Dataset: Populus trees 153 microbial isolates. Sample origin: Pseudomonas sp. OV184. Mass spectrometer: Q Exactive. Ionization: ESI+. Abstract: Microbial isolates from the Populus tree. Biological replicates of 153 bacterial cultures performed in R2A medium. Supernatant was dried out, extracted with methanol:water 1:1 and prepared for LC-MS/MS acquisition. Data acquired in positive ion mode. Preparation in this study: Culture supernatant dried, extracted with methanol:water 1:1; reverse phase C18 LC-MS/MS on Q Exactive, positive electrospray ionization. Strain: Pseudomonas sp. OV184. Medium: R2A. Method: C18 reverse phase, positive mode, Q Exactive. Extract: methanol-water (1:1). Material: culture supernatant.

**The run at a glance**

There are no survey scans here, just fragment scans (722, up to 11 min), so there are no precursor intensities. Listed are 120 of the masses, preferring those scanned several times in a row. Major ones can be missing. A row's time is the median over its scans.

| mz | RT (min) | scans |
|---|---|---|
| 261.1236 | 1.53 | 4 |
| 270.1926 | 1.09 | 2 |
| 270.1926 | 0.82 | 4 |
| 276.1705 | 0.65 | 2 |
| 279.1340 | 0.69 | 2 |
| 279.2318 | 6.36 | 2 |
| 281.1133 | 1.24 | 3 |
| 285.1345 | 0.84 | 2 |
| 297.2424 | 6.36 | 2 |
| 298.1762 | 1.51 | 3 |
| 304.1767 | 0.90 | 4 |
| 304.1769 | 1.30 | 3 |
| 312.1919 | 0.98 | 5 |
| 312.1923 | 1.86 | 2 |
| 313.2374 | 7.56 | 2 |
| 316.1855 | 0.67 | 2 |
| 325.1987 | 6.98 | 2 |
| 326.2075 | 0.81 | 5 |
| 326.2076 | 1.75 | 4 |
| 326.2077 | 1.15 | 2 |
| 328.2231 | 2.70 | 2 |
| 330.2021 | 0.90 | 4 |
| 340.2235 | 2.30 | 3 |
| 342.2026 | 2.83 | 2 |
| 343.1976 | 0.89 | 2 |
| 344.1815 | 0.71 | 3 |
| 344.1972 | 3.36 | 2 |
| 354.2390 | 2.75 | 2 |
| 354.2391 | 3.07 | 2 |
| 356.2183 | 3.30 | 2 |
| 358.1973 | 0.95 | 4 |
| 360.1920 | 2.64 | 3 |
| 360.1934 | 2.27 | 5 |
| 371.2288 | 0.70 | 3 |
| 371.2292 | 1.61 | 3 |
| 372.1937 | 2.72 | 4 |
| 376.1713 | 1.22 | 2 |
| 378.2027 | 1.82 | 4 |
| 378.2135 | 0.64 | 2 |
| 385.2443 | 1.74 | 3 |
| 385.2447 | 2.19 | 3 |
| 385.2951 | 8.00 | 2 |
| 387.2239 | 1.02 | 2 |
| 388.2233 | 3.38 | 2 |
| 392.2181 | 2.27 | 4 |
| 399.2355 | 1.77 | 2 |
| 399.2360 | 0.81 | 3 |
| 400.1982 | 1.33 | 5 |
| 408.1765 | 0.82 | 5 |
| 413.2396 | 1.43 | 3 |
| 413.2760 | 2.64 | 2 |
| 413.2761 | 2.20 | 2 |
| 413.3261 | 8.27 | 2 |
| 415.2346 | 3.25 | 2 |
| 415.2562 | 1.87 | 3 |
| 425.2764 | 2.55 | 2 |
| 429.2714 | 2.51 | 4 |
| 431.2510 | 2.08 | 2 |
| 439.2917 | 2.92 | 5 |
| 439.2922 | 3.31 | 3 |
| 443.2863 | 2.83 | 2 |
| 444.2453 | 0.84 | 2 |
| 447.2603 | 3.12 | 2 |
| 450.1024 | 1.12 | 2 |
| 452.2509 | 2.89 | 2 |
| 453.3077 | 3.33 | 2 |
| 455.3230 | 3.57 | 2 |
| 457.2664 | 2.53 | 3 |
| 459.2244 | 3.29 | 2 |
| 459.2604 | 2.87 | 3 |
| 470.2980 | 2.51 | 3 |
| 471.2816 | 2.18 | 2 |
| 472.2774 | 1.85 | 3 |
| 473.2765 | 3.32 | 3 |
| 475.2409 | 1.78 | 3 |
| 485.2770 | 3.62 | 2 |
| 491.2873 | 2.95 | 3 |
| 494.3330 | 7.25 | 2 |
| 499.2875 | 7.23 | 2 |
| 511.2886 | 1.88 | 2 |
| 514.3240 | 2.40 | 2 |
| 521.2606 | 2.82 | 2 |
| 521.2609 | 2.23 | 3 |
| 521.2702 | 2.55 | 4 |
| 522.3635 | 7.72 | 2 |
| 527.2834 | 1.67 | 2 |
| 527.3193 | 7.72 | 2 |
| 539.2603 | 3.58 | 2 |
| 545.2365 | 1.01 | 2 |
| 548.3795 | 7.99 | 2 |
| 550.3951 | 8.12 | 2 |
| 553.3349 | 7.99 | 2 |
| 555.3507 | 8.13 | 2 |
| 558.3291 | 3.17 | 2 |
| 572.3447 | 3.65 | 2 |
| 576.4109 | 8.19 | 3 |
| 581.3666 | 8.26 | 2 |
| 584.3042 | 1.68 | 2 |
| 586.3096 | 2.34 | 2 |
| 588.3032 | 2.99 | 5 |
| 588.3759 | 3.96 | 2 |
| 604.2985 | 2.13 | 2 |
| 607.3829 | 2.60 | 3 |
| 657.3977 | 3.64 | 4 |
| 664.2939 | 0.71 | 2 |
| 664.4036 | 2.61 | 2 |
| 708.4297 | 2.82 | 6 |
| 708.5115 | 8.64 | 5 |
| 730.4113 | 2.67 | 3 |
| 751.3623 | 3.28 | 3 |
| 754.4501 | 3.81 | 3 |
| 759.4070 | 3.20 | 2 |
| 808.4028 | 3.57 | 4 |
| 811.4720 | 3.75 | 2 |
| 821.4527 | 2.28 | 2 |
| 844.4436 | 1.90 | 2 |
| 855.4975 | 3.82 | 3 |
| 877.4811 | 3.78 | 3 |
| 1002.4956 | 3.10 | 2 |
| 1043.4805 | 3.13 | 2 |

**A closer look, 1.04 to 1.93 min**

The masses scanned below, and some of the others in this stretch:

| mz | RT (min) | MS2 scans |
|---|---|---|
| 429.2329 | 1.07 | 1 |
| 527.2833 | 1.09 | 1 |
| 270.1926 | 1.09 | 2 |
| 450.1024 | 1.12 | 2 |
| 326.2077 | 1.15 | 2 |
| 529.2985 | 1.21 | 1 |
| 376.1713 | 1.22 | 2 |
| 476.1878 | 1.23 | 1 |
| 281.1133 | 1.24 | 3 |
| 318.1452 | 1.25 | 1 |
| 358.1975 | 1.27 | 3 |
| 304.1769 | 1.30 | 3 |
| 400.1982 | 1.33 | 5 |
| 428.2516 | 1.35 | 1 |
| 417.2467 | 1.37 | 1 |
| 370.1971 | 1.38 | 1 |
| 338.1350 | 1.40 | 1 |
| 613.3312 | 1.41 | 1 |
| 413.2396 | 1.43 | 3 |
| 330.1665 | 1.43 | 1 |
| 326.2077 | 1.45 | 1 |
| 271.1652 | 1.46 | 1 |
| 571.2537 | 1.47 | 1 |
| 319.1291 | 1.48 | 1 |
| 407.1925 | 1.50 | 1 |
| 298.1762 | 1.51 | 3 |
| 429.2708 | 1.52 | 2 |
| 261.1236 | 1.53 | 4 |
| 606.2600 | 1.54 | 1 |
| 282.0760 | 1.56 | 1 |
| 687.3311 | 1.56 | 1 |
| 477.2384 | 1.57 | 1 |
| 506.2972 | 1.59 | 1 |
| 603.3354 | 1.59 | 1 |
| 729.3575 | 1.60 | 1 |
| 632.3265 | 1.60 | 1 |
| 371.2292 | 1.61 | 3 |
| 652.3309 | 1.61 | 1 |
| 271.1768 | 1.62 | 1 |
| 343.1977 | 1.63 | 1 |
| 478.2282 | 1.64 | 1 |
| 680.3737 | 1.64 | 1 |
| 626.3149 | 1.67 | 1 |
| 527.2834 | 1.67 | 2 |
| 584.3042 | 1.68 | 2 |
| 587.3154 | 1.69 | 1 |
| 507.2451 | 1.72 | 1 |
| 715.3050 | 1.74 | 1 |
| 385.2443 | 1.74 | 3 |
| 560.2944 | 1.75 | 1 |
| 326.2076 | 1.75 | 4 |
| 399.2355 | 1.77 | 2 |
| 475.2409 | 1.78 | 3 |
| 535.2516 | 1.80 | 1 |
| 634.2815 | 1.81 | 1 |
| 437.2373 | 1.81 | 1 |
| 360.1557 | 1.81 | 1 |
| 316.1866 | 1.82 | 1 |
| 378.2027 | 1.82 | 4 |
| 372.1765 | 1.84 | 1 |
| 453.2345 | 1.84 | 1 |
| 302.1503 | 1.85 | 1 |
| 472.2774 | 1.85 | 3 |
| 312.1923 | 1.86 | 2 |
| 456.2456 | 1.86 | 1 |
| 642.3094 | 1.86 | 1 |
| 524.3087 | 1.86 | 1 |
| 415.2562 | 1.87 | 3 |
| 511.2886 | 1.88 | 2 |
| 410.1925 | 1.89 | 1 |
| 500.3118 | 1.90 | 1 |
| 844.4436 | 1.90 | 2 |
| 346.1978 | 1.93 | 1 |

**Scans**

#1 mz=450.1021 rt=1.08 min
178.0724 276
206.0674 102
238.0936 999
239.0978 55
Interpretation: The ion is C14H21N5O10P+. (p = 0.94). Class: Purine nucleotides.
Peak assignments: 178.0724 C7H8N5O+; 206.0674 C8H8N5O2+; 238.0936 C9H12N5O3+

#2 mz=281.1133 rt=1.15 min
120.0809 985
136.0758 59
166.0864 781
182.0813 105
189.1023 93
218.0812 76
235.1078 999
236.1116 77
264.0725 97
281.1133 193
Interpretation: [M+H]+ of C13H16N2O5; probably Asp-Phe, NC(CC(=O)O)C(=O)NC(Cc1ccccc1)C(=O)O or a near isomer. (p = 0.85).
Peak assignments: 120.0809 C8H10N+ (loss of C5H7NO5); 136.0758 C8H10NO+ (loss of C5H7NO4); 166.0864 C9H12NO2+ (loss of C4H5NO3); 182.0813 C9H12NO3+ (loss of C4H5NO2); 189.1023 C11H13N2O+ (loss of C2H4O4); 218.0812 C12H12NO3+ (loss of CH5NO2); 235.1078 C12H15N2O3+ (loss of CH2O2); 281.1133 C13H17N2O5+ (precursor)

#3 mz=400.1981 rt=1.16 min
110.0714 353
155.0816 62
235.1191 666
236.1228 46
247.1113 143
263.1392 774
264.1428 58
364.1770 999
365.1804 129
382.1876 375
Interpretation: Tentatively NC(Cc1cnc[nH]1)C(=O)N1CCCC1C(=O)NC(Cc1ccccc1)C(=O)O or a related isomer (C20H25N5O4, [M+H]+). (p = 0.63). Class: Polypeptides.
Peak assignments: 110.0714 C5H8N3+; 155.0816 C7H11N2O2+; 235.1191 C11H15N4O2+ (loss of C9H11NO2); 263.1392 C14H19N2O3+ (loss of C6H7N3O); 364.1770 C20H22N5O2+ (loss of 2 H2O); 382.1876 C20H24N5O3+ (loss of H2O)

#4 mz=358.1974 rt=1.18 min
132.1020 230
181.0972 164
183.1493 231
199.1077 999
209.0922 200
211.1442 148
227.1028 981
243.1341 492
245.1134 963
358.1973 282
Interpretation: Tentatively Ile-Pro-Glu, CCC(C)C(N)C(=O)N1CCCC1C(=O)NC(CCC(=O)O)C(=O)O or a related isomer (C16H27N3O6, [M+H]+). (p = 0.52).
Peak assignments: 132.1020 C6H14NO2+; 181.0972 C9H13N2O2+ (loss of C7H15NO4); 183.1493 C10H19N2O+ (loss of C6H9NO5); 199.1077 C9H15N2O3+ (loss of C7H13NO3); 209.0922 C10H13N2O3+ (loss of C6H15NO3); 211.1442 C11H19N2O2+ (loss of C5H9NO4); 227.1028 C10H15N2O4+ (loss of C6H13NO2); 243.1341 C11H19N2O4+ (loss of C5H9NO2); 245.1134 C10H17N2O5+ (loss of C6H11NO); 358.1973 C16H28N3O6+ (precursor)
Ranked candidates for C16H27N3O6 [M+H]+: Ile-Pro-Glu, CCC(C)C(N)C(=O)N1CCCC1C(=O)NC(CCC(=O)O)C(=O)O: 15%; Leu-Pro-Glu, CC(C)CC(N)C(=O)N1CCCC1C(=O)NC(CCC(=O)O)C(=O)O: 10%; not listed: 75%

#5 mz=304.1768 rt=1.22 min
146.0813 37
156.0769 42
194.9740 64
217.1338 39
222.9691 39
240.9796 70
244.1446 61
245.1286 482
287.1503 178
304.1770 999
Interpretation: Tentatively N=C(N)NCCCC1NC(=O)C(Cc2ccccc2)NC1=O or a related isomer (C15H21N5O2, [M+H]+). (p = 0.50). Class: Carboxylic acids and derivatives.
Peak assignments: 156.0769 C6H10N3O2+ (loss of C9H12N2); 217.1338 C13H17N2O+ (loss of C2H5N3O); 244.1446 C14H18N3O+ (loss of CH4N2O); 245.1286 C14H17N2O2+ (loss of CH5N3); 287.1503 C15H19N4O2+ (loss of NH3); 304.1770 C15H22N5O2+ (precursor)
Ranked candidates for C15H21N5O2 [M+H]+: N=C(N)NCCCC1NC(=O)C(Cc2ccccc2)NC1=O: 22%; not listed: 78%

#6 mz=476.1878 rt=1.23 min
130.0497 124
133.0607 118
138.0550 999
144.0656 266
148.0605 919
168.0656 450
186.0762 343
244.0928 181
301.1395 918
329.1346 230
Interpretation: Tentative: (anNAM)-Ae (C19H29N3O11, [M+H]+), CC(=O)NC1C2OCC(O2)C(O)C1OC(C)C(=O)NC(C)C(=O)NC(CCC(=O)O)C(=O)O, or a close isomer. Class: Carboxylic acids and derivatives.
Peak assignments: 130.0497 C5H8NO3+; 138.0550 C7H8NO2+; 144.0656 C6H10NO3+; 148.0605 C5H10NO4+; 168.0656 C8H10NO3+; 186.0762 C8H12NO4+; 301.1395 C13H21N2O6+ (loss of C6H9NO5); 329.1346 C14H21N2O7+ (loss of C5H9NO4)

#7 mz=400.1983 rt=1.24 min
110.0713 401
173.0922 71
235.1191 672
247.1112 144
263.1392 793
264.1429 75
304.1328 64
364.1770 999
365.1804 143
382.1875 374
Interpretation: Tentatively NC(Cc1cnc[nH]1)C(=O)N1CCCC1C(=O)NC(Cc1ccccc1)C(=O)O or a related isomer (C20H25N5O4, [M+H]+). (p = 0.63). Class: Polypeptides.
Peak assignments: 110.0713 C5H8N3+; 173.0922 C7H13N2O3+; 235.1191 C11H15N4O2+ (loss of C9H11NO2); 263.1392 C14H19N2O3+ (loss of C6H7N3O); 364.1770 C20H22N5O2+ (loss of 2 H2O); 382.1875 C20H24N5O3+ (loss of H2O)

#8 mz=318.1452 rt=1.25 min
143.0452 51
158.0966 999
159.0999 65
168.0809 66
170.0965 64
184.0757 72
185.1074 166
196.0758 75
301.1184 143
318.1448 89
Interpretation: C16H20N3O4+; most likely C16H19N3O4 as [M+H]+. No structure assigned. (p = 1.00). Class: Harmala alkaloids.
Peak assignments: 143.0452 C5H7N2O3+ (loss of C11H13NO); 158.0966 C11H12N+ (loss of C5H8N2O4); 168.0809 C12H10N+ (loss of C4H10N2O4); 170.0965 C12H12N+ (loss of C4H8N2O4); 184.0757 C12H10NO+ (loss of C4H10N2O3); 185.1074 C12H13N2+ (loss of C4H7NO4); 196.0758 C13H10NO+ (loss of C3H10N2O3); 301.1184 C16H17N2O4+ (loss of NH3); 318.1448 C16H20N3O4+ (precursor)
Ranked candidates for C16H19N3O4 [M+H]+: CC1NC(C(=O)NC(CO)C(=O)O)Cc2c1[nH]c1ccccc21 (in silico): 14%; not listed: 86%

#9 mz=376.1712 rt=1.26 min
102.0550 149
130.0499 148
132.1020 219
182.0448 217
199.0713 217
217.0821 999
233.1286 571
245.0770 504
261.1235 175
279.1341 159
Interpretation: C15H26N3O8+; most likely C15H25N3O8 as [M+H]+. No structure assigned. (p = 0.99).
Peak assignments: 102.0550 C4H8NO2+; 130.0499 C5H8NO3+; 132.1020 C6H14NO2+; 182.0448 C8H8NO4+ (loss of C7H18N2O4); 199.0713 C8H11N2O4+ (loss of C7H15NO4); 217.0821 C8H13N2O5+ (loss of C7H13NO3); 233.1286 C13H17N2O2+; 245.0770 C9H13N2O6+ (loss of C6H13NO2); 261.1235 C14H17N2O3+; 279.1341 C14H19N2O4+

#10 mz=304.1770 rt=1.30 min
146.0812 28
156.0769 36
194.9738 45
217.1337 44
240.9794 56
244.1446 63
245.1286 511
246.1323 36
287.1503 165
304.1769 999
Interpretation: Tentatively N=C(N)NCCCC1NC(=O)C(Cc2ccccc2)NC1=O or a related isomer (C15H21N5O2, [M+H]+). (p = 0.63). Class: Carboxylic acids and derivatives.
Peak assignments: 156.0769 C6H10N3O2+ (loss of C9H12N2); 217.1337 C13H17N2O+ (loss of C2H5N3O); 244.1446 C14H18N3O+ (loss of CH4N2O); 245.1286 C14H17N2O2+ (loss of CH5N3); 287.1503 C15H19N4O2+ (loss of NH3); 304.1769 C15H22N5O2+ (precursor)

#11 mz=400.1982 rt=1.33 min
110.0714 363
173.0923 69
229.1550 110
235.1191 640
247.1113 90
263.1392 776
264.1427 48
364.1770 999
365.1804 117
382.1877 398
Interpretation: Tentatively NC(Cc1cnc[nH]1)C(=O)N1CCCC1C(=O)NC(Cc1ccccc1)C(=O)O or a related isomer (C20H25N5O4, [M+H]+). (p = 0.62). Class: Polypeptides.
Peak assignments: 110.0714 C5H8N3+; 173.0923 C7H13N2O3+; 229.1550 C11H21N2O3+ (loss of C9H5N3O); 235.1191 C11H15N4O2+ (loss of C9H11NO2); 263.1392 C14H19N2O3+ (loss of C6H7N3O); 364.1770 C20H22N5O2+ (loss of 2 H2O); 382.1877 C20H24N5O3+ (loss of H2O)

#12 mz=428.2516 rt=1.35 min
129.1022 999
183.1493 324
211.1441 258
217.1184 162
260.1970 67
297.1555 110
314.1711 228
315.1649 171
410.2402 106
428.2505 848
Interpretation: C19H34N5O6+; most likely C19H33N5O6 as [M+H]+. No structure assigned. (p = 0.85).
Peak assignments: 183.1493 C10H19N2O+; 211.1441 C11H19N2O2+; 217.1184 C9H17N2O4+; 260.1970 C12H26N3O3+ (loss of C7H8N2O3); 297.1555 C13H21N4O4+ (loss of C6H13NO2); 314.1711 C14H24N3O5+ (loss of C5H10N2O); 410.2402 C19H32N5O5+ (loss of H2O); 428.2505 C19H34N5O6+ (precursor)

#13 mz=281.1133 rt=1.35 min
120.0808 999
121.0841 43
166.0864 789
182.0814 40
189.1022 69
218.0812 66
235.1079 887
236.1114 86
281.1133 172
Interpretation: Level 3: C13H16N2O5 | [M+H]+ | Asp-Phe or isomer | O=C(O)CC(N)C(O)=NC(Cc1ccccc1)C(=O)O. Belongs to Carboxylic acids and derivatives.
Peak assignments: 120.0808 C8H10N+ (loss of C5H7NO5); 166.0864 C9H12NO2+ (loss of C4H5NO3); 235.1079 C12H15N2O3+ (loss of CH2O2); 281.1133 C13H17N2O5+ (precursor)

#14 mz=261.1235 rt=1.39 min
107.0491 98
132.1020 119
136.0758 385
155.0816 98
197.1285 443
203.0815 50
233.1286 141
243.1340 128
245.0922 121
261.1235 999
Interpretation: The ion is C14H17N2O3+. (p = 0.99). Class: Carboxylic acids and derivatives.
Peak assignments: 107.0491 C7H7O+ (loss of C7H10N2O2); 136.0758 C8H10NO+ (loss of C6H7NO2); 155.0816 C7H11N2O2+ (loss of C7H6O); 203.0815 C11H11N2O2+ (loss of C3H6O); 233.1286 C13H17N2O2+ (loss of CO); 245.0922 C13H13N2O3+ (loss of CH4); 261.1235 C14H17N2O3+ (precursor)

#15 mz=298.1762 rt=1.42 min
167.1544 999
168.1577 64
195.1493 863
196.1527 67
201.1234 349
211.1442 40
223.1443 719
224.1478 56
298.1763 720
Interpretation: Tentative composition C14H24N3O4+. (p = 0.52).
Peak assignments: 167.1544 C10H19N2+ (loss of C4H5NO4); 195.1493 C11H19N2O+ (loss of C3H5NO3); 201.1234 C9H17N2O3+ (loss of C5H7NO); 211.1442 C11H19N2O2+ (loss of C3H5NO2); 223.1443 C12H19N2O2+ (loss of C2H5NO2); 298.1763 C14H24N3O4+ (precursor)

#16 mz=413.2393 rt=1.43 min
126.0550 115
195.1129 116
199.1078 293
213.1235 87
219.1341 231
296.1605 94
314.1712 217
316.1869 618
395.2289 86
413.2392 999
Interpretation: C19H33N4O6+; most likely C19H32N4O6 as [M+H]+. No structure assigned. (p = 1.00). Class: Polypeptides.
Peak assignments: 126.0550 C6H8NO2+; 195.1129 C10H15N2O2+; 199.1078 C9H15N2O3+; 213.1235 C10H17N2O3+; 219.1341 C9H19N2O4+ (loss of C10H14N2O2); 296.1605 C14H22N3O4+ (loss of C5H11NO2); 314.1712 C14H24N3O5+ (loss of C5H9NO); 316.1869 C14H26N3O5+ (loss of C5H7NO); 395.2289 C19H31N4O5+ (loss of H2O); 413.2392 C19H33N4O6+ (precursor)
Ranked candidates for C19H32N4O6 [M+H]+: CC(C)C(NC(=O)C(NC(=O)C1CCCN1C(=O)C1CCCN1)C(C)O)C(=O)O (in silico): 20%; not listed: 80%

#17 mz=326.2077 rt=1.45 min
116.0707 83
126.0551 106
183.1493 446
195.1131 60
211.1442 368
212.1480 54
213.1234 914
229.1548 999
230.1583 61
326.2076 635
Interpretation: C16H28N3O4+; most likely C16H27N3O4 as [M+H]+. No structure assigned. (p = 0.97). Class: Polypeptides.
Peak assignments: 116.0707 C5H10NO2+; 126.0551 C6H8NO2+; 183.1493 C10H19N2O+ (loss of C6H9NO3); 195.1131 C10H15N2O2+ (loss of C6H13NO2); 211.1442 C11H19N2O2+ (loss of C5H9NO2); 213.1234 C10H17N2O3+ (loss of C6H11NO); 229.1548 C11H21N2O3+ (loss of C5H7NO); 326.2076 C16H28N3O4+ (precursor)
Ranked candidates for C16H27N3O4 [M+H]+: Pro-Ile-Pro, CCC(C)C(NC(=O)C1CCCN1)C(=O)N1CCCC1C(=O)O: 20%; Pro-Pro-Ile, CCC(C)C(NC(=O)C1CCCN1C(=O)C1CCCN1)C(=O)O: 11%; Pro-Leu-Pro, CC(C)CC(NC(=O)C1CCCN1)C(=O)N1CCCC1C(=O)O: 8%; Pro-Pro-Leu, CC(C)CC(NC(=O)C1CCCN1C(=O)C1CCCN1)C(=O)O: 5%; not listed: 56%

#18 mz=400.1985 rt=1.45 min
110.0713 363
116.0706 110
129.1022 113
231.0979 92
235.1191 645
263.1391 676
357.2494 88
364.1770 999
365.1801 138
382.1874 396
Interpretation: Tentatively NC(Cc1cnc[nH]1)C(=O)N1CCCC1C(=O)NC(Cc1ccccc1)C(=O)O or a related isomer (C20H25N5O4, [M+H]+). (p = 0.61). Class: Polypeptides.
Peak assignments: 110.0713 C5H8N3+; 116.0706 C5H10NO2+; 235.1191 C11H15N4O2+ (loss of C9H11NO2); 263.1391 C14H19N2O3+ (loss of C6H7N3O); 364.1770 C20H22N5O2+ (loss of 2 H2O); 382.1874 C20H24N5O3+ (loss of H2O)

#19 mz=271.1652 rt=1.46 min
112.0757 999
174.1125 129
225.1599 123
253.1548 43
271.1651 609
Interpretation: C13H23N2O4+; most likely C13H22N2O4 as [M+H]+. No structure assigned. (p = 0.98). Class: Carboxylic acids and derivatives.
Peak assignments: 112.0757 C6H10NO+ (loss of C7H13NO3); 174.1125 C8H16NO3+ (loss of C5H7NO); 225.1599 C12H21N2O2+ (loss of CH2O2); 253.1548 C13H21N2O3+ (loss of H2O); 271.1651 C13H23N2O4+ (precursor)

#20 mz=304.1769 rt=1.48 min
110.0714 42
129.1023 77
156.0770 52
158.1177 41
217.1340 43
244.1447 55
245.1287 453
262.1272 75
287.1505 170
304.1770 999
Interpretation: Tentatively N=C(N)NCCCC1NC(=O)C(Cc2ccccc2)NC1=O or a related isomer (C15H21N5O2, [M+H]+). (p = 0.58). Class: Carboxylic acids and derivatives.
Peak assignments: 110.0714 C5H8N3+ (loss of C10H14N2O2); 156.0770 C6H10N3O2+ (loss of C9H12N2); 158.1177 C8H16NO2+ (loss of C7H6N4); 217.1340 C13H17N2O+ (loss of C2H5N3O); 244.1447 C14H18N3O+ (loss of CH4N2O); 245.1287 C14H17N2O2+ (loss of CH5N3); 287.1505 C15H19N4O2+ (loss of NH3); 304.1770 C15H22N5O2+ (precursor)

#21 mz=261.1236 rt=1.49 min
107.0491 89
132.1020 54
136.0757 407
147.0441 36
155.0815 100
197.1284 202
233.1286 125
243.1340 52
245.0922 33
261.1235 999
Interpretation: Tentatively cyclo(tyrosyl-prolyl), O=C1NC(Cc2ccc(O)cc2)C(=O)N2CCCC12 or a related isomer (C14H16N2O3, [M+H]+). (p = 0.50). Class: Carboxylic acids and derivatives.
Peak assignments: 107.0491 C7H7O+ (loss of C7H10N2O2); 136.0757 C8H10NO+ (loss of C6H7NO2); 147.0441 C9H7O2+ (loss of C5H10N2O); 155.0815 C7H11N2O2+ (loss of C7H6O); 233.1286 C13H17N2O2+ (loss of CO); 245.0922 C13H13N2O3+ (loss of CH4); 261.1235 C14H17N2O3+ (precursor)

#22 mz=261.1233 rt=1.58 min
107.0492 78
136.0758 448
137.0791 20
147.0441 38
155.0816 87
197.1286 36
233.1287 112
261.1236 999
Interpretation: Level 3: C14H16N2O3 | [M+H]+ | cyclo(tyrosyl-prolyl) or isomer | C1CC2C(O)=NC(Cc3ccc(O)cc3)C(=O)N2C1. Class: Organic acids and derivatives > Carboxylic acids and derivatives.
Peak assignments: 107.0492 C7H7O+ (loss of C7H10N2O2); 136.0758 C8H10NO+ (loss of C6H7NO2); 147.0441 C9H7O2+ (loss of C5H10N2O); 155.0816 C7H11N2O2+ (loss of C7H6O); 233.1287 C13H17N2O2+ (loss of CO); 261.1236 C14H17N2O3+ (precursor)

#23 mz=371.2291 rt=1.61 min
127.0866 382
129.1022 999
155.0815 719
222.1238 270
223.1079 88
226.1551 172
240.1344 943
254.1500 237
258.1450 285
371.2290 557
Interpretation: C17H31N4O5+; most likely C17H30N4O5 as [M+H]+. No structure assigned. (p = 0.97). Class: Polypeptides.
Peak assignments: 127.0866 C6H11N2O+; 155.0815 C7H11N2O2+; 222.1238 C11H16N3O2+ (loss of C6H15NO3); 223.1079 C11H15N2O3+ (loss of C6H16N2O2); 226.1551 C11H20N3O2+ (loss of C6H11NO3); 240.1344 C11H18N3O3+ (loss of C6H13NO2); 254.1500 C12H20N3O3+ (loss of C5H11NO2); 258.1450 C11H20N3O4+ (loss of C6H11NO); 371.2290 C17H31N4O5+ (precursor)

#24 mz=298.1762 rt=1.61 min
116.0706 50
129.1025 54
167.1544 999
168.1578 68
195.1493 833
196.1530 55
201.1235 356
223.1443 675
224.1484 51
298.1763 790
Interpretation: Tentative composition C14H24N3O4+. (p = 0.52).
Peak assignments: 116.0706 C5H10NO2+ (loss of C9H14N2O2); 167.1544 C10H19N2+ (loss of C4H5NO4); 195.1493 C11H19N2O+ (loss of C3H5NO3); 201.1235 C9H17N2O3+ (loss of C5H7NO); 223.1443 C12H19N2O2+ (loss of C2H5NO2); 298.1763 C14H24N3O4+ (precursor)

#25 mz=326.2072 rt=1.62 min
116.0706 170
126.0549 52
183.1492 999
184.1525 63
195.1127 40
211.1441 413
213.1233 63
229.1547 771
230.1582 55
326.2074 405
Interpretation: The ion is C16H28N3O4+. (p = 1.00). Class: Polypeptides.
Peak assignments: 116.0706 C5H10NO2+; 126.0549 C6H8NO2+; 183.1492 C10H19N2O+ (loss of C6H9NO3); 195.1127 C10H15N2O2+ (loss of C6H13NO2); 211.1441 C11H19N2O2+ (loss of C5H9NO2); 213.1233 C10H17N2O3+ (loss of C6H11NO); 229.1547 C11H21N2O3+ (loss of C5H7NO); 326.2074 C16H28N3O4+ (precursor)

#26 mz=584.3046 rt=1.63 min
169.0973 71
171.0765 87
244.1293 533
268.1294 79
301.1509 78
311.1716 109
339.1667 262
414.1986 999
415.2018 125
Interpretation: Tentative composition C25H42N7O9+. (p = 0.64).
Peak assignments: 169.0973 C8H13N2O2+; 171.0765 C7H11N2O3+; 244.1293 C10H18N3O4+; 268.1294 C12H18N3O4+; 301.1509 C12H21N4O5+; 339.1667 C15H23N4O5+; 414.1986 C17H28N5O7+ (loss of C8H14N2O2)

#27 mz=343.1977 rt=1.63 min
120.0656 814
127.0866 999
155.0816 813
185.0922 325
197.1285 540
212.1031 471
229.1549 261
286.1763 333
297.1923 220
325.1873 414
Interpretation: The ion is C15H27N4O5+. (p = 1.00). Class: Polypeptides.
Peak assignments: 120.0656 C4H10NO3+; 127.0866 C6H11N2O+; 155.0816 C7H11N2O2+ (loss of C8H16N2O3); 185.0922 C8H13N2O3+ (loss of C7H14N2O2); 197.1285 C10H17N2O2+ (loss of C5H10N2O3); 212.1031 C9H14N3O3+ (loss of C6H13NO2); 229.1549 C11H21N2O3+ (loss of C4H6N2O2); 286.1763 C13H24N3O4+ (loss of C2H3NO); 297.1923 C14H25N4O3+ (loss of CH2O2); 325.1873 C15H25N4O4+ (loss of H2O)

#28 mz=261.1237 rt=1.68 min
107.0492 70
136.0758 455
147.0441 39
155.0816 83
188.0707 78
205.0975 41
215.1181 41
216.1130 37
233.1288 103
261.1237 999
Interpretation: The ion is C14H17N2O3+. This scan alone may not settle the call. (p = 0.93).
Peak assignments: 107.0492 C7H7O+ (loss of C7H10N2O2); 136.0758 C8H10NO+ (loss of C6H7NO2); 147.0441 C9H7O2+ (loss of C5H10N2O); 155.0816 C7H11N2O2+ (loss of C7H6O); 188.0707 C11H10NO2+ (loss of C3H7NO); 205.0975 C11H13N2O2+ (loss of C3H4O); 215.1181 C13H15N2O+ (loss of CH2O2); 233.1288 C13H17N2O2+ (loss of CO); 261.1237 C14H17N2O3+ (precursor)

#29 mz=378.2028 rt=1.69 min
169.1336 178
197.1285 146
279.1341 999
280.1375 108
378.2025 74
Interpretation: Tentatively Val-Pro-Tyr, CC(C)C(N)C(=O)N1CCCC1C(=O)NC(Cc1ccc(O)cc1)C(=O)O or a related isomer (C19H27N3O5, [M+H]+). (p = 0.63). Class: Carboxylic acids and derivatives.
Peak assignments: 169.1336 C9H17N2O+; 197.1285 C10H17N2O2+ (loss of C9H11NO3); 279.1341 C14H19N2O4+ (loss of C5H9NO); 378.2025 C19H28N3O5+ (precursor)

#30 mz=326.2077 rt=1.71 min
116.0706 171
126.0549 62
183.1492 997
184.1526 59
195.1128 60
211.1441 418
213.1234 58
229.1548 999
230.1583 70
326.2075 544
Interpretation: C16H28N3O4+; most likely C16H27N3O4 as [M+H]+. No structure assigned. (p = 1.00). Class: Polypeptides.
Peak assignments: 116.0706 C5H10NO2+; 126.0549 C6H8NO2+; 183.1492 C10H19N2O+ (loss of C6H9NO3); 195.1128 C10H15N2O2+ (loss of C6H13NO2); 211.1441 C11H19N2O2+ (loss of C5H9NO2); 213.1234 C10H17N2O3+ (loss of C6H11NO); 229.1548 C11H21N2O3+ (loss of C5H7NO); 326.2075 C16H28N3O4+ (precursor)
Ranked candidates for C16H27N3O4 [M+H]+: Pro-Ile-Pro, CCC(C)C(NC(=O)C1CCCN1)C(=O)N1CCCC1C(=O)O: 20%; Pro-Pro-Ile, CCC(C)C(NC(=O)C1CCCN1C(=O)C1CCCN1)C(=O)O: 11%; Pro-Leu-Pro, CC(C)CC(NC(=O)C1CCCN1)C(=O)N1CCCC1C(=O)O: 8%; Pro-Pro-Leu, CC(C)CC(NC(=O)C1CCCN1C(=O)C1CCCN1)C(=O)O: 5%; not listed: 56%

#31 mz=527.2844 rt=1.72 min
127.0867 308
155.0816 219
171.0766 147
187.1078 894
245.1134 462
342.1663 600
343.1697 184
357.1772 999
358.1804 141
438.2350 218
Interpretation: C23H39N6O8+; most likely C23H38N6O8 as [M+H]+. No structure assigned. This scan alone may not settle the call. (p = 0.77).
Peak assignments: 127.0867 C6H11N2O+; 155.0816 C7H11N2O2+; 171.0766 C7H11N2O3+; 187.1078 C8H15N2O3+; 245.1134 C10H17N2O5+; 342.1663 C15H24N3O6+ (loss of C8H15N3O2); 357.1772 C15H25N4O6+ (loss of C8H14N2O2); 438.2350 C20H32N5O6+ (loss of C3H7NO2)

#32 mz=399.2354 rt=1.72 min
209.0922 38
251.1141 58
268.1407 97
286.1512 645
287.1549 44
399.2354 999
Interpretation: C17H31N6O5+; most likely C17H30N6O5 as [M+H]+. No structure assigned. (p = 0.97).
Peak assignments: 209.0922 C10H13N2O3+ (loss of C7H18N4O2); 251.1141 C11H15N4O3+ (loss of C6H16N2O2); 268.1407 C11H18N5O3+ (loss of C6H13NO2); 286.1512 C11H20N5O4+ (loss of C6H11NO); 399.2354 C17H31N6O5+ (precursor)

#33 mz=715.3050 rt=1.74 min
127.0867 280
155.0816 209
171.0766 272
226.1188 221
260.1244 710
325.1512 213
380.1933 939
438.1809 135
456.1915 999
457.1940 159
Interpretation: C29H47N8O11S+; most likely C29H46N8O11S as [M+H]+. No structure assigned. (p = 0.85).
Peak assignments: 127.0867 C6H11N2O+; 155.0816 C7H11N2O2+; 171.0766 C7H11N2O3+; 226.1188 C10H16N3O3+; 260.1244 C10H18N3O5+

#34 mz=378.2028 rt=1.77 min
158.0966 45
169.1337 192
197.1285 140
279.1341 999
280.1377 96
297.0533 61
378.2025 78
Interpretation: Tentatively Val-Pro-Tyr, CC(C)C(N)C(=O)N1CCCC1C(=O)NC(Cc1ccc(O)cc1)C(=O)O or a related isomer (C19H27N3O5, [M+H]+). (p = 0.63). Class: Carboxylic acids and derivatives.
Peak assignments: 158.0966 C11H12N+; 169.1337 C9H17N2O+; 197.1285 C10H17N2O2+ (loss of C9H11NO3); 279.1341 C14H19N2O4+ (loss of C5H9NO); 378.2025 C19H28N3O5+ (precursor)

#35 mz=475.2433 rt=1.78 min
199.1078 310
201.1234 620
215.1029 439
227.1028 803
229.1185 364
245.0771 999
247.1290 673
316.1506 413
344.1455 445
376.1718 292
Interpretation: No confident formula. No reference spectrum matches.

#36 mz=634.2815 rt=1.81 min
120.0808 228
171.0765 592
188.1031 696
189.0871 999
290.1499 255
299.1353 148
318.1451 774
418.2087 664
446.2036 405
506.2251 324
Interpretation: C28H40N7O10+; most likely C28H39N7O10 as [M+H]+. No structure assigned. This scan alone may not settle the call. (p = 0.78).
Peak assignments: 120.0808 C8H10N+; 171.0765 C7H11N2O3+; 188.1031 C7H14N3O3+; 189.0871 C7H13N2O4+; 290.1499 C15H20N3O3+; 299.1353 C12H19N4O5+; 318.1451 C16H20N3O4+; 506.2251 C23H32N5O8+ (loss of C5H8N2O2)

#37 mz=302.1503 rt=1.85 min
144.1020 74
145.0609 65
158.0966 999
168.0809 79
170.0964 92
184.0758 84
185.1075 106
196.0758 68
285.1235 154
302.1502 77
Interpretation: C16H20N3O3+; most likely C16H19N3O3 as [M+H]+. No structure assigned. (p = 1.00).
Peak assignments: 144.1020 C7H14NO2+ (loss of C9H6N2O); 145.0609 C5H9N2O3+ (loss of C11H11N); 158.0966 C11H12N+ (loss of C5H8N2O3); 168.0809 C12H10N+ (loss of C4H10N2O3); 170.0964 C12H12N+ (loss of C4H8N2O3); 184.0758 C12H10NO+ (loss of C4H10N2O2); 185.1075 C12H13N2+ (loss of C4H7NO3); 196.0758 C13H10NO+ (loss of C3H10N2O2); 285.1235 C16H17N2O3+ (loss of NH3); 302.1502 C16H20N3O3+ (precursor)
Ranked candidates for C16H19N3O3 [M+H]+: CC(NC(=O)C1Cc2c([nH]c3ccccc23)C(C)N1)C(=O)O (in silico): 16%; not listed: 84%

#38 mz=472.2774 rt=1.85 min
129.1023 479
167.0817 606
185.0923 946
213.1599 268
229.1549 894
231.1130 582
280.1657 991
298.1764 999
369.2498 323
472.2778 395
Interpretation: C21H38N5O7+; most likely C21H37N5O7 as [M+H]+. No structure assigned. (p = 0.89).
Peak assignments: 167.0817 C8H11N2O2+; 185.0923 C8H13N2O3+; 213.1599 C11H21N2O2+; 229.1549 C11H21N2O3+; 231.1130 C13H15N2O2+; 280.1657 C14H22N3O3+ (loss of C7H16N2O4); 298.1764 C14H24N3O4+ (loss of C7H14N2O3); 369.2498 C18H33N4O4+ (loss of C3H5NO3); 472.2778 C21H38N5O7+ (precursor)

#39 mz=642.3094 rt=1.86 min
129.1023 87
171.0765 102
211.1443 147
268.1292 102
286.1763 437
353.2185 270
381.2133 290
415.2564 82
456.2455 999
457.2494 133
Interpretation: By mass alone: 171.0765 C7H11N2O3+. No confident formula. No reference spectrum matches.

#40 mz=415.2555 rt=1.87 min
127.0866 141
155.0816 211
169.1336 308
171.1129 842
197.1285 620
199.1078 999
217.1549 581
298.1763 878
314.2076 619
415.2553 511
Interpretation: C19H35N4O6+; most likely C19H34N4O6 as [M+H]+. No structure assigned. (p = 0.99). Class: Polypeptides.
Peak assignments: 127.0866 C6H11N2O+; 155.0816 C7H11N2O2+; 169.1336 C9H17N2O+; 171.1129 C8H15N2O2+; 197.1285 C10H17N2O2+; 199.1078 C9H15N2O3+; 217.1549 C10H21N2O3+ (loss of C9H14N2O3); 298.1763 C14H24N3O4+ (loss of C5H11NO2); 314.2076 C15H28N3O4+ (loss of C4H7NO2); 415.2553 C19H35N4O6+ (precursor)
Ranked candidates for C19H34N4O6 [M+H]+: CC(C)C(NC(=O)C(NC(=O)C1CCCN1C(=O)C(N)C(C)O)C(C)C)C(=O)O (in silico): 18%; not listed: 82%

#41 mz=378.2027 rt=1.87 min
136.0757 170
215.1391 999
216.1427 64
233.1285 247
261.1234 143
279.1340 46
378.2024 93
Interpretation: [M+H]+ of C19H27N3O5; probably Tyr-Pro-Val, CC(C)C(NC(=O)C1CCCN1C(=O)C(N)Cc1ccc(O)cc1)C(=O)O or a near isomer. (p = 0.74). Class: Carboxylic acids and derivatives.
Peak assignments: 136.0757 C8H10NO+; 215.1391 C10H19N2O3+ (loss of C9H9NO2); 233.1285 C13H17N2O2+ (loss of C6H11NO3); 261.1234 C14H17N2O3+ (loss of C5H11NO2); 279.1340 C14H19N2O4+ (loss of C5H9NO); 378.2024 C19H28N3O5+ (precursor)

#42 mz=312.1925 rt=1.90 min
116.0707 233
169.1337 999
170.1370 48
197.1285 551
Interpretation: Tentatively Pro-Val-Pro, CC(C)C(NC(=O)C1CCCN1)C(=O)N1CCCC1C(=O)O or a related isomer (C15H25N3O4, [M+H]+). (p = 0.52). Class: Carboxylic acids and derivatives.
Peak assignments: 116.0707 C5H10NO2+ (loss of C10H16N2O2); 169.1337 C9H17N2O+ (loss of C6H9NO3); 197.1285 C10H17N2O2+ (loss of C5H9NO2)
Ranked candidates for C15H25N3O4 [M+H]+: Pro-Val-Pro, CC(C)C(NC(=O)C1CCCN1)C(=O)N1CCCC1C(=O)O: 30%; Val-pro-pro, CC(C)C(N)C(=O)N1CCCC1C(=O)N1CCCC1C(=O)O: 11%; not listed: 59%

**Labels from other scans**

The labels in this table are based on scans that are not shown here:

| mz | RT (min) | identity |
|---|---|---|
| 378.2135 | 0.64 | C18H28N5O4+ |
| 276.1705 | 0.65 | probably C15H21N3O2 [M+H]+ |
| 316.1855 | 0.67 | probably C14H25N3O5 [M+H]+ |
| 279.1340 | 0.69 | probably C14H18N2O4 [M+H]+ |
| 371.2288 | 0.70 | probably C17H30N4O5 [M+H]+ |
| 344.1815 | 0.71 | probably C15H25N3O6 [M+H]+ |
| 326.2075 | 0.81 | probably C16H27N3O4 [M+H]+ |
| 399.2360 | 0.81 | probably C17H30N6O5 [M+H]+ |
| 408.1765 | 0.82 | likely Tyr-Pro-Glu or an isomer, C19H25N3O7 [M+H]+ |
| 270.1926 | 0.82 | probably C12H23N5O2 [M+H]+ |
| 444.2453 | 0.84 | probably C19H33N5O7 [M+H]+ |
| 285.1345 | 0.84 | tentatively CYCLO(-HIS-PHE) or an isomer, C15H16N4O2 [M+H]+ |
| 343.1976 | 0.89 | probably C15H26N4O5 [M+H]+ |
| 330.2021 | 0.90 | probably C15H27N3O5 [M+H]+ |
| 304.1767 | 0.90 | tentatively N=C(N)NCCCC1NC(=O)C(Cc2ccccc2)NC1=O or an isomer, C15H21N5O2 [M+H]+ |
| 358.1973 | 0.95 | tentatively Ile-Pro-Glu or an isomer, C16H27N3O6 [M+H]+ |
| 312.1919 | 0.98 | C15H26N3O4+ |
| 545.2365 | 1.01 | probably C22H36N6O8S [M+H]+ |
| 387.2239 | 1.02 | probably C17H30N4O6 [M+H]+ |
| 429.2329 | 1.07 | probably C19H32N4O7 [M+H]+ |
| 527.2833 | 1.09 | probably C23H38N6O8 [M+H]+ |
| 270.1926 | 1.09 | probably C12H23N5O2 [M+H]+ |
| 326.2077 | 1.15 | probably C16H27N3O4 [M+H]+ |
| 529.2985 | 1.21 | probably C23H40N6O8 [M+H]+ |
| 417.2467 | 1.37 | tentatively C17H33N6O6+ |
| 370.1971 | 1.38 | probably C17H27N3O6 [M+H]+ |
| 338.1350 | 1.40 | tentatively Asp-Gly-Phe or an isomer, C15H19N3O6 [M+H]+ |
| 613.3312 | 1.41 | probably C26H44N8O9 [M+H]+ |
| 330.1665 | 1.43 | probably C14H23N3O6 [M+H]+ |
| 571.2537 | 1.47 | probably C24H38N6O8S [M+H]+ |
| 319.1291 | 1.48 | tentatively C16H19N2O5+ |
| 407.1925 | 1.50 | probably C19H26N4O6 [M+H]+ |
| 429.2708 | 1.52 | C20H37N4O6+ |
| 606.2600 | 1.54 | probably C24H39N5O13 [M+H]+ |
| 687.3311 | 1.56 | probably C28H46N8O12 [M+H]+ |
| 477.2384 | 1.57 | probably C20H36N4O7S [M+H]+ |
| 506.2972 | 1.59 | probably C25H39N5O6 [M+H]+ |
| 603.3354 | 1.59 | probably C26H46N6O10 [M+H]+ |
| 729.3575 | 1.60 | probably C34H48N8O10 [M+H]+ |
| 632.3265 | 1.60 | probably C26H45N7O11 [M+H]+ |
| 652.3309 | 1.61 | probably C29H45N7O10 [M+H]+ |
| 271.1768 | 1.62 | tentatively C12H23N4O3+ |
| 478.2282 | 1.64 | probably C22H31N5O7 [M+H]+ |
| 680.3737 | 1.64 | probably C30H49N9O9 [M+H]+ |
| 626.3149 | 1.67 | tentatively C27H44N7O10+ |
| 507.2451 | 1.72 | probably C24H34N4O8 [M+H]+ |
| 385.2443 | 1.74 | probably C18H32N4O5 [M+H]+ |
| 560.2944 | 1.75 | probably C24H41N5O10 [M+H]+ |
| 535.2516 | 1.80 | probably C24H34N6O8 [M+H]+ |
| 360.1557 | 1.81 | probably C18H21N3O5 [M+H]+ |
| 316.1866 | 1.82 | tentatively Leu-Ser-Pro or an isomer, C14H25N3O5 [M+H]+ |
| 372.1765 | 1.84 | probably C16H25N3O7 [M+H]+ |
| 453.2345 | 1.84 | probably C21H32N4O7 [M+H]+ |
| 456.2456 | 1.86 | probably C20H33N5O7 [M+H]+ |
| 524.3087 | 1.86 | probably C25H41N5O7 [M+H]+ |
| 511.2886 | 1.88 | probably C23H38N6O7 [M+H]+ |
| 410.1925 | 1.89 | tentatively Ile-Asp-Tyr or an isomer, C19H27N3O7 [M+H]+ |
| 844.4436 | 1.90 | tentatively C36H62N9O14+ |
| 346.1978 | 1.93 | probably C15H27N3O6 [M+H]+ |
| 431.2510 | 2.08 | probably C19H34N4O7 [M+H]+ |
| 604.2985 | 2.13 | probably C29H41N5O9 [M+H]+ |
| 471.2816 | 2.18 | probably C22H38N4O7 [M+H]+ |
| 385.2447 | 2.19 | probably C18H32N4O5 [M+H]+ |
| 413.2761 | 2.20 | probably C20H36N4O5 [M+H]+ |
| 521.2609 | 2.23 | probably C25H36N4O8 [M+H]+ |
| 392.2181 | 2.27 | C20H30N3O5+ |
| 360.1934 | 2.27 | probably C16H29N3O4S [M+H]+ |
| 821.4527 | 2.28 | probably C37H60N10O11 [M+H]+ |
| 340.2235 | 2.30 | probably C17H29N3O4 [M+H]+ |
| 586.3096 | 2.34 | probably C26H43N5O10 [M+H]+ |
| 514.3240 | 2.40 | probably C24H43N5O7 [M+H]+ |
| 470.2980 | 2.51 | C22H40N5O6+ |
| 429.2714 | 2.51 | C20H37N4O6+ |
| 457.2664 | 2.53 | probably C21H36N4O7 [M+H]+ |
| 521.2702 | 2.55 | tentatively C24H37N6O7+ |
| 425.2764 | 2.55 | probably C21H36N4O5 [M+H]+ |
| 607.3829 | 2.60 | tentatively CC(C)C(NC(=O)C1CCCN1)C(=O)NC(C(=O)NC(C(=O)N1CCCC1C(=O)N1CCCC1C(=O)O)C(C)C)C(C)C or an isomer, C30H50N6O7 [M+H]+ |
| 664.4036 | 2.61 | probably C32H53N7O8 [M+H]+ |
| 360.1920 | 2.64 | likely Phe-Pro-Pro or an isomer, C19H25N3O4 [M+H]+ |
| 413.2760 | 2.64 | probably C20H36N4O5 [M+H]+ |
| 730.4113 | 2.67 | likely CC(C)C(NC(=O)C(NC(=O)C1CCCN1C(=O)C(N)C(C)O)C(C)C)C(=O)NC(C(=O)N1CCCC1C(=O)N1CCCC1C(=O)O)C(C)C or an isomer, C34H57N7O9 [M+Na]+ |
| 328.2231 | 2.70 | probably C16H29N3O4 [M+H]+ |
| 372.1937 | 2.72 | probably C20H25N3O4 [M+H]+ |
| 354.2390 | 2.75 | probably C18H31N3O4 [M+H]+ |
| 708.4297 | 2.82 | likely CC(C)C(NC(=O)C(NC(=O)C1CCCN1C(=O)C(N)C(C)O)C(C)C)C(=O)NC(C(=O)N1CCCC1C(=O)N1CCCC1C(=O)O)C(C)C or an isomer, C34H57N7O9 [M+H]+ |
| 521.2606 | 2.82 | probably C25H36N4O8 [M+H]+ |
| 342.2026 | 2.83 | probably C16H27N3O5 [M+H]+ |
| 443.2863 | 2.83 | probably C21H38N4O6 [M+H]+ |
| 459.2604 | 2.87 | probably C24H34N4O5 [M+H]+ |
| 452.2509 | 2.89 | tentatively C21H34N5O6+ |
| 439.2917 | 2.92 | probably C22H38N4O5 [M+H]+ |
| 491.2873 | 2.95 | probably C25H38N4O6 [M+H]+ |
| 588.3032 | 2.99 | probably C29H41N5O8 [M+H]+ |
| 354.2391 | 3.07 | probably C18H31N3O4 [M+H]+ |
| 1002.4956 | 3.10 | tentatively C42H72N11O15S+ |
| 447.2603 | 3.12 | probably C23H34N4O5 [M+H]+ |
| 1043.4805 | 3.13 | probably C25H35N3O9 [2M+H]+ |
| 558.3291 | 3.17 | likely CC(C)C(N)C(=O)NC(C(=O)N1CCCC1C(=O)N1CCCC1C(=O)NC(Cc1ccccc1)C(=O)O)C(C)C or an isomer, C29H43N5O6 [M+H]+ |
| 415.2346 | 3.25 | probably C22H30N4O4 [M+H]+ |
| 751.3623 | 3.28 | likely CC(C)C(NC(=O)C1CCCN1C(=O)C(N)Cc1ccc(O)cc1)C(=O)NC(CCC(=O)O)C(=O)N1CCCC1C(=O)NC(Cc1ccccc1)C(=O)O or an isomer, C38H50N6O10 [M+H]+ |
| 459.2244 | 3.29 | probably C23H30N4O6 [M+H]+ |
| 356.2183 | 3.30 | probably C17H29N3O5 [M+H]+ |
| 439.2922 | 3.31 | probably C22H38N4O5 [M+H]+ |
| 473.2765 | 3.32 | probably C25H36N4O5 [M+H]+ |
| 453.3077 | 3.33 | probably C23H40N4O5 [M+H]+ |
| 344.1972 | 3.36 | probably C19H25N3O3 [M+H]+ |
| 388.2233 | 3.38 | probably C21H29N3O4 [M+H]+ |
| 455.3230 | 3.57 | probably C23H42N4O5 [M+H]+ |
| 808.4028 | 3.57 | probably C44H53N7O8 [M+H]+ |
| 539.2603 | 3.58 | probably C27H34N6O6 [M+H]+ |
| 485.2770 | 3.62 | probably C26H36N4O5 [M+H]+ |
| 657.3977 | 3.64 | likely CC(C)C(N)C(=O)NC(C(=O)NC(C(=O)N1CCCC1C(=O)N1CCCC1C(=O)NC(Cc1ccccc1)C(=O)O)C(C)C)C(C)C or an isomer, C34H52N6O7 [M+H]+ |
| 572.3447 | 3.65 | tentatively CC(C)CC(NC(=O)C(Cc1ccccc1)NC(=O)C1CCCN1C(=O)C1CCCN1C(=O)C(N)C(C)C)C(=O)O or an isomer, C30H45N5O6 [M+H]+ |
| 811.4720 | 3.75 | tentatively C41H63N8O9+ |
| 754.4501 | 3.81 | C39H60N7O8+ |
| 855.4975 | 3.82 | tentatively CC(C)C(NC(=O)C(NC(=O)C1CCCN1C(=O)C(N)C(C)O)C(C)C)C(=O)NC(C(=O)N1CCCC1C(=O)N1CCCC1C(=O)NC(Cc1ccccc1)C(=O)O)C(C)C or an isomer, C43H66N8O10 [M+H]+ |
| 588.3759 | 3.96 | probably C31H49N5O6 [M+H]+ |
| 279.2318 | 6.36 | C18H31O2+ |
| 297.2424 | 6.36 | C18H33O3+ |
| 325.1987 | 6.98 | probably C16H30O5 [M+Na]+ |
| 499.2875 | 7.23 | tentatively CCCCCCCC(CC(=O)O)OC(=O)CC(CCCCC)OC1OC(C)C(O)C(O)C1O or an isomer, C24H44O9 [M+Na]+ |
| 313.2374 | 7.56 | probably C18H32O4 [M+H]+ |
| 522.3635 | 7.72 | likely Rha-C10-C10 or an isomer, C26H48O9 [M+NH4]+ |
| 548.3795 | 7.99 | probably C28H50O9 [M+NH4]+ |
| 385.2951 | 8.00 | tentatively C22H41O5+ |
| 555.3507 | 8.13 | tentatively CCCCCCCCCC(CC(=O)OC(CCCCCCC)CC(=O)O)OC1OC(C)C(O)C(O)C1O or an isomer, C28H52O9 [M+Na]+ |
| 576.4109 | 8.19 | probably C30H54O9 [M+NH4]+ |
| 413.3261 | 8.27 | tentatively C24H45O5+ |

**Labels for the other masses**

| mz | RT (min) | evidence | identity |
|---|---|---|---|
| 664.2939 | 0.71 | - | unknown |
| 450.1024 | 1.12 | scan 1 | C14H21N5O10P+ |
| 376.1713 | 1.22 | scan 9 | probably C15H25N3O8 [M+H]+ |
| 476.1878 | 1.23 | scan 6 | tentatively (anNAM)-Ae or an isomer, C19H29N3O11 [M+H]+ |
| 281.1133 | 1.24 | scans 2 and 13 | likely Asp-Phe or an isomer, C13H16N2O5 [M+H]+ |
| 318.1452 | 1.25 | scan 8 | probably C16H19N3O4 [M+H]+ |
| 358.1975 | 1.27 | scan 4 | tentatively Ile-Pro-Glu or an isomer, C16H27N3O6 [M+H]+ |
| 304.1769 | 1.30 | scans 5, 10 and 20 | tentatively N=C(N)NCCCC1NC(=O)C(Cc2ccccc2)NC1=O or an isomer, C15H21N5O2 [M+H]+ |
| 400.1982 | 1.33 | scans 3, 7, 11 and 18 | tentatively NC(Cc1cnc[nH]1)C(=O)N1CCCC1C(=O)NC(Cc1ccccc1)C(=O)O or an isomer, C20H25N5O4 [M+H]+ |
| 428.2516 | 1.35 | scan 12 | probably C19H33N5O6 [M+H]+ |
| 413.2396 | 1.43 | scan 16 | probably C19H32N4O6 [M+H]+ |
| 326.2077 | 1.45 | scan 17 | probably C16H27N3O4 [M+H]+ |
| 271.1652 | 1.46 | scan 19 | probably C13H22N2O4 [M+H]+ |
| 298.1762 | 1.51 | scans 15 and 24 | tentatively C14H24N3O4+ |
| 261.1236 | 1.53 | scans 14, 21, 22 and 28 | tentatively cyclo(tyrosyl-prolyl) or an isomer, C14H16N2O3 [M+H]+ |
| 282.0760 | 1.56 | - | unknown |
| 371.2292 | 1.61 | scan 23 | probably C17H30N4O5 [M+H]+ |
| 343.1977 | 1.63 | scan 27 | C15H27N4O5+ |
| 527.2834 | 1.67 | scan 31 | probably C23H38N6O8 [M+H]+ |
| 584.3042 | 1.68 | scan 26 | tentatively C25H42N7O9+ |
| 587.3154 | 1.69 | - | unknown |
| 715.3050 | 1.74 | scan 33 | probably C29H46N8O11S [M+H]+ |
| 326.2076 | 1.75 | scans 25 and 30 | probably C16H27N3O4 [M+H]+ |
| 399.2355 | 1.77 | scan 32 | probably C17H30N6O5 [M+H]+ |
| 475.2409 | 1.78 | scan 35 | unknown |
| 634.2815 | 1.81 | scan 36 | probably C28H39N7O10 [M+H]+ |
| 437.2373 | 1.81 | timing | probably [M+Na]+ of the molecule that gives 415.2562 (C19H34N4O6) |
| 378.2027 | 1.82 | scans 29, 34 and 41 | likely Tyr-Pro-Val or an isomer, C19H27N3O5 [M+H]+ |
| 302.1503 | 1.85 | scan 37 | probably C16H19N3O3 [M+H]+ |
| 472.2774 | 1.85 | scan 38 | probably C21H37N5O7 [M+H]+ |
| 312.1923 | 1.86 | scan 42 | tentatively Pro-Val-Pro or an isomer, C15H25N3O4 [M+H]+ |
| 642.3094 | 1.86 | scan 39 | unknown |
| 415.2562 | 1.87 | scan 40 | probably C19H34N4O6 [M+H]+ |
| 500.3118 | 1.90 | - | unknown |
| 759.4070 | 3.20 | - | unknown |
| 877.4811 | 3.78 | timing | probably [M+Na]+ of the molecule that gives 855.4975 (C43H66N8O10) |
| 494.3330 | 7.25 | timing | probably [M+NH4]+ of the molecule that gives 499.2875 (C24H44O9) |
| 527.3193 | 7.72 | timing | probably [M+Na]+ of the molecule that gives 522.3635 (likely Rha-C10-C10 or an isomer) |
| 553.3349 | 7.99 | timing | probably [M+Na]+ of the molecule that gives 548.3795 (C28H50O9) |
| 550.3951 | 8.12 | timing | probably [M+NH4]+ of the molecule that gives 555.3507 (C28H52O9) |
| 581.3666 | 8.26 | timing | probably [M+Na]+ of the molecule that gives 576.4109 (C30H54O9) |
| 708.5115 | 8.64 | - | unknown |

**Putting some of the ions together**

- At 1.87 min, 2 masses probably come from one molecule, C19H34N4O6: 415.2562 [M+H]+ and 437.2373 [M+Na]+.
- At 3.82 min, 2 masses probably come from one molecule, tentatively CC(C)C(NC(=O)C(NC(=O)C1CCCN1C(=O)C(N)C(C)O)C(C)C)C(=O)NC(C(=O)N1CCCC1C(=O)N1CCCC1C(=O)NC(Cc1ccccc1)C(=O)O)C(C)C or an isomer (C43H66N8O10): 855.4975 [M+H]+ and 877.4811 [M+Na]+.
- At 7.23 min, 2 masses probably come from one molecule, tentatively CCCCCCCC(CC(=O)O)OC(=O)CC(CCCCC)OC1OC(C)C(O)C(O)C1O or an isomer (C24H44O9): 499.2875 [M+Na]+ and 494.3330 [M+NH4]+.
- At 7.72 min, 2 masses probably come from one molecule, likely Rha-C10-C10 or an isomer (C26H48O9): 522.3635 [M+NH4]+ and 527.3193 [M+Na]+.
- At 7.99 min, 2 masses probably come from one molecule, C28H50O9: 548.3795 [M+NH4]+ and 553.3349 [M+Na]+.
- At 8.13 min, 2 masses probably come from one molecule, tentatively CCCCCCCCCC(CC(=O)OC(CCCCCCC)CC(=O)O)OC1OC(C)C(O)C(O)C1O or an isomer (C28H52O9): 555.3507 [M+Na]+ and 550.3951 [M+NH4]+.
- At 8.19 min, 2 masses probably come from one molecule, C30H54O9: 576.4109 [M+NH4]+ and 581.3666 [M+Na]+.